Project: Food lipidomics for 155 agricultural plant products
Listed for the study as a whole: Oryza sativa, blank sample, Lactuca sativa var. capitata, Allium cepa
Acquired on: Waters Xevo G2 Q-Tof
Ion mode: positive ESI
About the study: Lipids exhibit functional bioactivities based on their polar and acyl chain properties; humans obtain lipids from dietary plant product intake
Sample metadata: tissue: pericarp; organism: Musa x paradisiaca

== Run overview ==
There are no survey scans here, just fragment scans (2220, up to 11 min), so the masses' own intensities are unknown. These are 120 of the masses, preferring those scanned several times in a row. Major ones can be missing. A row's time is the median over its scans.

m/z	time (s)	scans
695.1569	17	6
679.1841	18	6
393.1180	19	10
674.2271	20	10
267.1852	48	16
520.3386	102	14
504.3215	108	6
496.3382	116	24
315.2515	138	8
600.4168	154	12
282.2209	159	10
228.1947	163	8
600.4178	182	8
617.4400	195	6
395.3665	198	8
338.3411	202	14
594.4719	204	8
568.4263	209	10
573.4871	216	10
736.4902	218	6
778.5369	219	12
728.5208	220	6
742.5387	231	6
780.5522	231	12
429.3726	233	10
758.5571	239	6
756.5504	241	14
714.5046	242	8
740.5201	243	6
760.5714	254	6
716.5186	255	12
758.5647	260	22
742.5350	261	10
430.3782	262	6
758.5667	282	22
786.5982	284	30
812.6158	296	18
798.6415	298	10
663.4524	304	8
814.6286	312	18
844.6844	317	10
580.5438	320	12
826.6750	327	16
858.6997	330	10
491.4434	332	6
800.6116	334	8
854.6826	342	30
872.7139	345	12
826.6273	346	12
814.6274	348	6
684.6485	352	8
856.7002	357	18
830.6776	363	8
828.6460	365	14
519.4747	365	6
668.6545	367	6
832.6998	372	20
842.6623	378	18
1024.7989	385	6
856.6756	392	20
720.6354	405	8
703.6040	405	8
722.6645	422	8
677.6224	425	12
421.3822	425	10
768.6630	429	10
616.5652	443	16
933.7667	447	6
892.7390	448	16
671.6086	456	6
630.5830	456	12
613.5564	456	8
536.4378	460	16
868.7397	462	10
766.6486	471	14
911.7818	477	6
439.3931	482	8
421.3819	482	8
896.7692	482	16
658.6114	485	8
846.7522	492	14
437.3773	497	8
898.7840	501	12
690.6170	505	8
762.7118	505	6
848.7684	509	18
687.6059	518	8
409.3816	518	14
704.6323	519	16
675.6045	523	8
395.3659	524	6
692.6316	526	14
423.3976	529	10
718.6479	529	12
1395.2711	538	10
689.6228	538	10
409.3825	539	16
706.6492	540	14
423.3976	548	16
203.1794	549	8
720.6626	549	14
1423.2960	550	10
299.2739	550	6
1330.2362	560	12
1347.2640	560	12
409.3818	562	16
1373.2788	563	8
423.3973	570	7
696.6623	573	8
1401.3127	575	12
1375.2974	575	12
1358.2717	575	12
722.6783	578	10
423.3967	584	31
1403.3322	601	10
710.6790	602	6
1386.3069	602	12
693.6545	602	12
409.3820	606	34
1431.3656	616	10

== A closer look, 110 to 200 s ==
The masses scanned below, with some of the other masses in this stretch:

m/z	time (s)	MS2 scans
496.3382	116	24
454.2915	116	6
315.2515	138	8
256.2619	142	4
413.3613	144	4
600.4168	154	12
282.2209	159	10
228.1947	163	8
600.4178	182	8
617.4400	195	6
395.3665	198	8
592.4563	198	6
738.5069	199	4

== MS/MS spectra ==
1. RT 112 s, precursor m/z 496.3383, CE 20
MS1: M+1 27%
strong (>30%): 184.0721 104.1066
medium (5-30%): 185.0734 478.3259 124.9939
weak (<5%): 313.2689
Lipid: LPC 16:0 (C24H50NO7P, [M+H]+). Branching and the place of the chain on the backbone are not determined.
Peaks: 478.3259 C24H49NO6P+ (H2O lost); 184.0721 C5H15NO4P+; 104.1066 C5H14NO+

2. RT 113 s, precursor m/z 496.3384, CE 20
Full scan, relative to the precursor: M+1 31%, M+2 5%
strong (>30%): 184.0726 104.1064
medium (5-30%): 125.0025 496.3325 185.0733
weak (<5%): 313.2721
[M+H]+ of LPC 16:0, C24H50NO7P (rule-based lipid annotation). Branching and the place of the chain on the backbone are not determined.
Peaks: 184.0726 C5H15NO4P+; 104.1064 C5H14NO+

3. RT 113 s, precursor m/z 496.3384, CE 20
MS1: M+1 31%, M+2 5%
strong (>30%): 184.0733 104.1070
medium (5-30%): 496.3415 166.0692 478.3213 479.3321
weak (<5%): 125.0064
Lipid: LPC 16:0 (C24H50NO7P, [M+H]+).
Peaks: 496.3415 C24H51NO7P+ precursor; 184.0733 C5H15NO4P+; 104.1070 C5H14NO+

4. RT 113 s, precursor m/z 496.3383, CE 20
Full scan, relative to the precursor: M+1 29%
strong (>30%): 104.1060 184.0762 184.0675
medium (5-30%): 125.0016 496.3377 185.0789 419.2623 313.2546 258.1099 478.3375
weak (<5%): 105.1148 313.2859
Ion formula C24H51NO7P+; adduct and structure open.
Peaks: 496.3377 C24H51NO7P+ precursor; 313.2546 C22H33O+; 258.1099 C8H21NO6P+; 184.0762 C12H10NO+; 104.1060 C5H14NO+

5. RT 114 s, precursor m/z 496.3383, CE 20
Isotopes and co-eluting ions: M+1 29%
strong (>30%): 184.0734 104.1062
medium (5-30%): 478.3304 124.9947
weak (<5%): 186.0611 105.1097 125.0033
lysophosphatidylcholine; LPC 16:0; C24H50NO7P; [M+H]+.
Peaks: 478.3304 C24H49NO6P+ (H2O lost); 184.0734 C5H15NO4P+; 104.1062 C5H14NO+

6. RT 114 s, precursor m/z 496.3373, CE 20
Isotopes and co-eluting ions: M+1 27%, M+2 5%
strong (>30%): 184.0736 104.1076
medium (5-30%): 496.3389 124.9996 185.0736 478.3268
[M+H]+ of LPC 16:0, C24H50NO7P (rule-based lipid annotation). Branching and the place of the chain on the backbone are not determined.
Peaks: 496.3389 C24H51NO7P+ precursor; 478.3268 C24H49NO6P+ (H2O lost); 184.0736 C5H15NO4P+; 124.9996 C2H6O4P+; 104.1076 C5H14NO+

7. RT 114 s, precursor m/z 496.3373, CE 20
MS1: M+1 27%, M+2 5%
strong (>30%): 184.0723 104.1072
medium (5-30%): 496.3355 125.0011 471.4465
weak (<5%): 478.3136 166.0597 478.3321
LPC 16:0, C24H50NO7P, [M+H]+; lysophosphatidylcholine by its class-specific fragments. The spectrum gives chain length, not branching or attachment site.
Peaks: 496.3355 C24H51NO7P+ precursor; 184.0723 C5H15NO4P+; 104.1072 C5H14NO+

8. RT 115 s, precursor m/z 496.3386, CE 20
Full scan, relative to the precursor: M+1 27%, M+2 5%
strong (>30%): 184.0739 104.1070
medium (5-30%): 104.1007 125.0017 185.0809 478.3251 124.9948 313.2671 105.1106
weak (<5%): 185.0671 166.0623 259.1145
Level 3: LPC 16:0 | C24H50NO7P | [M+H]+.
Peaks: 185.0809 C9H13O4+; 184.0739 C5H15NO4P+; 104.1070 C5H14NO+

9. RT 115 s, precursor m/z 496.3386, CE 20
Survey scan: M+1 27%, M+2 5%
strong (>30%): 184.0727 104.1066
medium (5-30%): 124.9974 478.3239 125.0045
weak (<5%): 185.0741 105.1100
Fragments are those of a lysophosphatidylcholine. Mass fits LPC 16:0, C24H50NO7P, as [M+H]+.
Peaks: 184.0727 C5H15NO4P+; 104.1066 C5H14NO+

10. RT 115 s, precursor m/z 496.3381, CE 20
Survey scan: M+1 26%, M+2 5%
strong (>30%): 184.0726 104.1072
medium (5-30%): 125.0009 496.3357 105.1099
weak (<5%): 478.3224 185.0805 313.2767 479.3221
Fragments are those of a lysophosphatidylcholine. Mass fits LPC 16:0, C24H50NO7P, as [M+H]+.
Peaks: 496.3357 C24H51NO7P+ precursor; 185.0805 C9H13O4+; 184.0726 C5H15NO4P+; 125.0009 C2H6O4P+; 104.1072 C5H14NO+

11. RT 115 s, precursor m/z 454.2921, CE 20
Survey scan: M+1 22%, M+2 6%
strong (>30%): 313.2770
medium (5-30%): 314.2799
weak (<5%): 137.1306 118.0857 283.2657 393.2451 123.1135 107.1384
LPE 16:0, C21H44NO7P, [M+H]+; lysophosphatidylethanolamine by its class-specific fragments.
Peaks: 118.0857 C5H12NO2+

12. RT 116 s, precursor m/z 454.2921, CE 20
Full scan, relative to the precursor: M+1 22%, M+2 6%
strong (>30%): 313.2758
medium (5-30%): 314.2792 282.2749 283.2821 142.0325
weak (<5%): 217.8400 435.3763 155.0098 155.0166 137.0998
Level 3: LPE 16:0 | C21H44NO7P | [M+H]+.
Peaks: 313.2758 C19H37O3+

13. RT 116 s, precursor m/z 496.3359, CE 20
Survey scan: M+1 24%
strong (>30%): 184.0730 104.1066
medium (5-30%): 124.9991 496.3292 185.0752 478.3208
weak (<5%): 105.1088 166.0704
lysophosphatidylcholine; LPC 16:0; C24H50NO7P; [M+H]+. The spectrum gives chain length, not branching or attachment site.
Peaks: 184.0730 C5H15NO4P+; 124.9991 C2H6O4P+; 104.1066 C5H14NO+

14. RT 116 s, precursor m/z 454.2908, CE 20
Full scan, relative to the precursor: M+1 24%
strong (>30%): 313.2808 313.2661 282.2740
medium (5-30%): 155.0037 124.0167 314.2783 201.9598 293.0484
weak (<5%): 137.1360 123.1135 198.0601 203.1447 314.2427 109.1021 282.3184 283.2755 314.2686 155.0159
Ion formula C21H45NO7P+; adduct and structure open.

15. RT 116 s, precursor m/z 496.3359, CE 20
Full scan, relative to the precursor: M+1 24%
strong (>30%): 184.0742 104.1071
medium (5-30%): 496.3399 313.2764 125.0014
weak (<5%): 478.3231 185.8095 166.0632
lysophosphatidylcholine; LPC 16:0; C24H50NO7P; [M+H]+.
Peaks: 496.3399 C24H51NO7P+ precursor; 184.0742 C5H15NO4P+; 104.1071 C5H14NO+

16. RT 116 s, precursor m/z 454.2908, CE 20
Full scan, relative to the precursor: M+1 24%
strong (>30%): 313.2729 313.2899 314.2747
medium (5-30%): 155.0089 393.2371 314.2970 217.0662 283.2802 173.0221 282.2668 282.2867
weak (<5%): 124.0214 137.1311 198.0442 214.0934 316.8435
Lipid: LPE 16:0 (C21H44NO7P, [M+H]+).
Peaks: 313.2729 C19H37O3+

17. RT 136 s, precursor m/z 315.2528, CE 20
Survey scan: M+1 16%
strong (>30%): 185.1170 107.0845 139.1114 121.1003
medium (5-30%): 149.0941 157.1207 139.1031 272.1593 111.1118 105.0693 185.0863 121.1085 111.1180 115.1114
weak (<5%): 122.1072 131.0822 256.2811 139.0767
[M+H]+ of C18H34O4; best candidate, uncertain: Dibutyl sebacate, CCCCOC(=O)CCCCCCCCC(=O)OCCCC. Class: Fatty Acyls.
Candidates for C18H34O4 [M+H]+, with the chance of each: Dibutyl sebacate, CCCCOC(=O)CCCCCCCCC(=O)OCCCC 0.60; bis(2-methylpropyl) decanedioate, CC(C)COC(=O)CCCCCCCCC(=O)OCC(C)C 0.06; not listed 0.34
Peaks: 185.1170 C10H17O3+; 139.1114 C9H15O+; 115.1114 C7H15O+; 111.1180 C8H15+; 107.0845 C8H11+; 105.0693 C8H9+

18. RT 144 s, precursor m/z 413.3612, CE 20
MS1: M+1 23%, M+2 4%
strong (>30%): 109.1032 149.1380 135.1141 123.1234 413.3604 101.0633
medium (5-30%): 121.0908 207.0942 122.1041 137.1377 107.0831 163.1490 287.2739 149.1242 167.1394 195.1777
Ion formula probably C25H49O4+. A better scan would help confirm this. Much of the strong signal is not assigned to this ion.

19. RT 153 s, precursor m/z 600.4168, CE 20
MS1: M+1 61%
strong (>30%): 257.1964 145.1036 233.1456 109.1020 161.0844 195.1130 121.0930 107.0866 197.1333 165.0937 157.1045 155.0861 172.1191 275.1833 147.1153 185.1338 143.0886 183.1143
Fragments with one fitting formula: 155.0861 C12H11+, 109.1020 C8H13+, 107.0866 C8H11+.

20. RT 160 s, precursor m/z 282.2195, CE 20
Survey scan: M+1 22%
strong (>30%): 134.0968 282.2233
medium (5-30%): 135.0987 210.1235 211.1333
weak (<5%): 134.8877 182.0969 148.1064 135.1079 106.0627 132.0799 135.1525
Ion C20H28N+, likely [M+H]+ of C20H27N; structure open. Class: Benzene and substituted derivatives. A better scan would help confirm this.
Candidates for C20H27N [M+H]+, with the chance of each: N-phenyl-4-(2,4,4-trimethylpentan-2-yl)aniline, CC(C)(C)CC(C)(C)c1ccc(Nc2ccccc2)cc1 0.29; DBDPA, CC(C)(C)c1ccc(Nc2ccc(C(C)(C)C)cc2)cc1 0.03; not listed 0.68
Peaks: 282.2233 C20H28N+ precursor; 182.0969 C13H12N+; 134.0968 C9H12N+

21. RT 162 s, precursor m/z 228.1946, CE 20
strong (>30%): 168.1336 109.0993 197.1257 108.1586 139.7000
Ion formula probably C13H26NO2+. Much of the strong signal is not assigned to this ion.

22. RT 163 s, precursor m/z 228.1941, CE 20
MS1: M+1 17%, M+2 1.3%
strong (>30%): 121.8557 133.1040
Ion formula probably C13H26NO2+. A better scan would help confirm this. Much of the strong signal is not assigned to this ion.

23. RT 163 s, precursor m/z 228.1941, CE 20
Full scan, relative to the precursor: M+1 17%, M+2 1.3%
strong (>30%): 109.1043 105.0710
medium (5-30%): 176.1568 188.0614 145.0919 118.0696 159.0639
Ion formula C13H26NO2+; adduct and structure open. A better scan would help confirm this. Much of the strong signal is not assigned to this ion.

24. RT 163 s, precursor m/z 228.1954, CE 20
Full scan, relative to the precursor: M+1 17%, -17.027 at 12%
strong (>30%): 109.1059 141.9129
Ion formula C13H26NO2+; adduct and structure open. A better scan would help confirm this. Much of the strong signal is not assigned to this ion.

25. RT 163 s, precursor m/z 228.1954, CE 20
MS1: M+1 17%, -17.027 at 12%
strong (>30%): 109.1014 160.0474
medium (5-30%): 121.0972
Ion formula C13H26NO2+; adduct and structure open.
Peaks: 109.1014 C8H13+

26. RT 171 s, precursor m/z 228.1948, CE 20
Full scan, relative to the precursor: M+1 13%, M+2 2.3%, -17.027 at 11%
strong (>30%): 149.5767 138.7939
Ion formula C13H26NO2+; adduct and structure open. A better scan would help confirm this. Much of the strong signal is not assigned to this ion.

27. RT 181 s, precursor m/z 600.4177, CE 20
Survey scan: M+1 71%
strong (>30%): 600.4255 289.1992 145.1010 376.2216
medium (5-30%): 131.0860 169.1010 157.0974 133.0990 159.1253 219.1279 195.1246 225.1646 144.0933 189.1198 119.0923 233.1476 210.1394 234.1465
Fragments with one fitting formula: 169.1010 C13H13+, 145.1010 C11H13+, 131.0860 C10H11+.

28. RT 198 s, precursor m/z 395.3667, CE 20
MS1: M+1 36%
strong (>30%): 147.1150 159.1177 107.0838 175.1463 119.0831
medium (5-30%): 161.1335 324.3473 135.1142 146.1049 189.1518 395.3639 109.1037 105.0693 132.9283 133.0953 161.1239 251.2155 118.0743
Ion formula C29H47+; adduct and structure open. May be an in-source fragment. Much of the strong signal is not assigned to this ion.

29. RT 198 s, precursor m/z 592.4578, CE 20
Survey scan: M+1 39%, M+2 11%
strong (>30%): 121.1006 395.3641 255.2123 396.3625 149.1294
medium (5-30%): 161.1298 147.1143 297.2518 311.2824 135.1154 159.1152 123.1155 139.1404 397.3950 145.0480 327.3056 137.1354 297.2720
Ion formula C35H62NO6+; adduct and structure open. A better scan would help confirm this.

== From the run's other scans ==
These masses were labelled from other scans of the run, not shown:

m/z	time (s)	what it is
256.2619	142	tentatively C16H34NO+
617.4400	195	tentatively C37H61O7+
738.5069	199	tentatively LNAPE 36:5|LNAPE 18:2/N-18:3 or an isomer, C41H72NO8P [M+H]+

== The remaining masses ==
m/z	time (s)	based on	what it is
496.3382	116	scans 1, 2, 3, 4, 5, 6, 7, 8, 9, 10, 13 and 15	LPC 16:0, C24H50NO7P [M+H]+
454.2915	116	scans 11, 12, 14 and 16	LPE 16:0, C21H44NO7P [M+H]+
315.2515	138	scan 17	tentatively Dibutyl sebacate, C18H34O4 [M+H]+, usually a lab contaminant
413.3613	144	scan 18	tentatively C25H49O4+ (the spectrum may be mixed)
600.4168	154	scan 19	unknown
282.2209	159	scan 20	probably C20H27N [M+H]+
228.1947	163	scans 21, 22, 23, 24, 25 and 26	tentatively C13H26NO2+ (the spectrum may be mixed)
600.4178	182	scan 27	unknown
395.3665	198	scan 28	probably C29H47+ (the spectrum may be mixed)
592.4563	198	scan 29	probably C35H62NO6+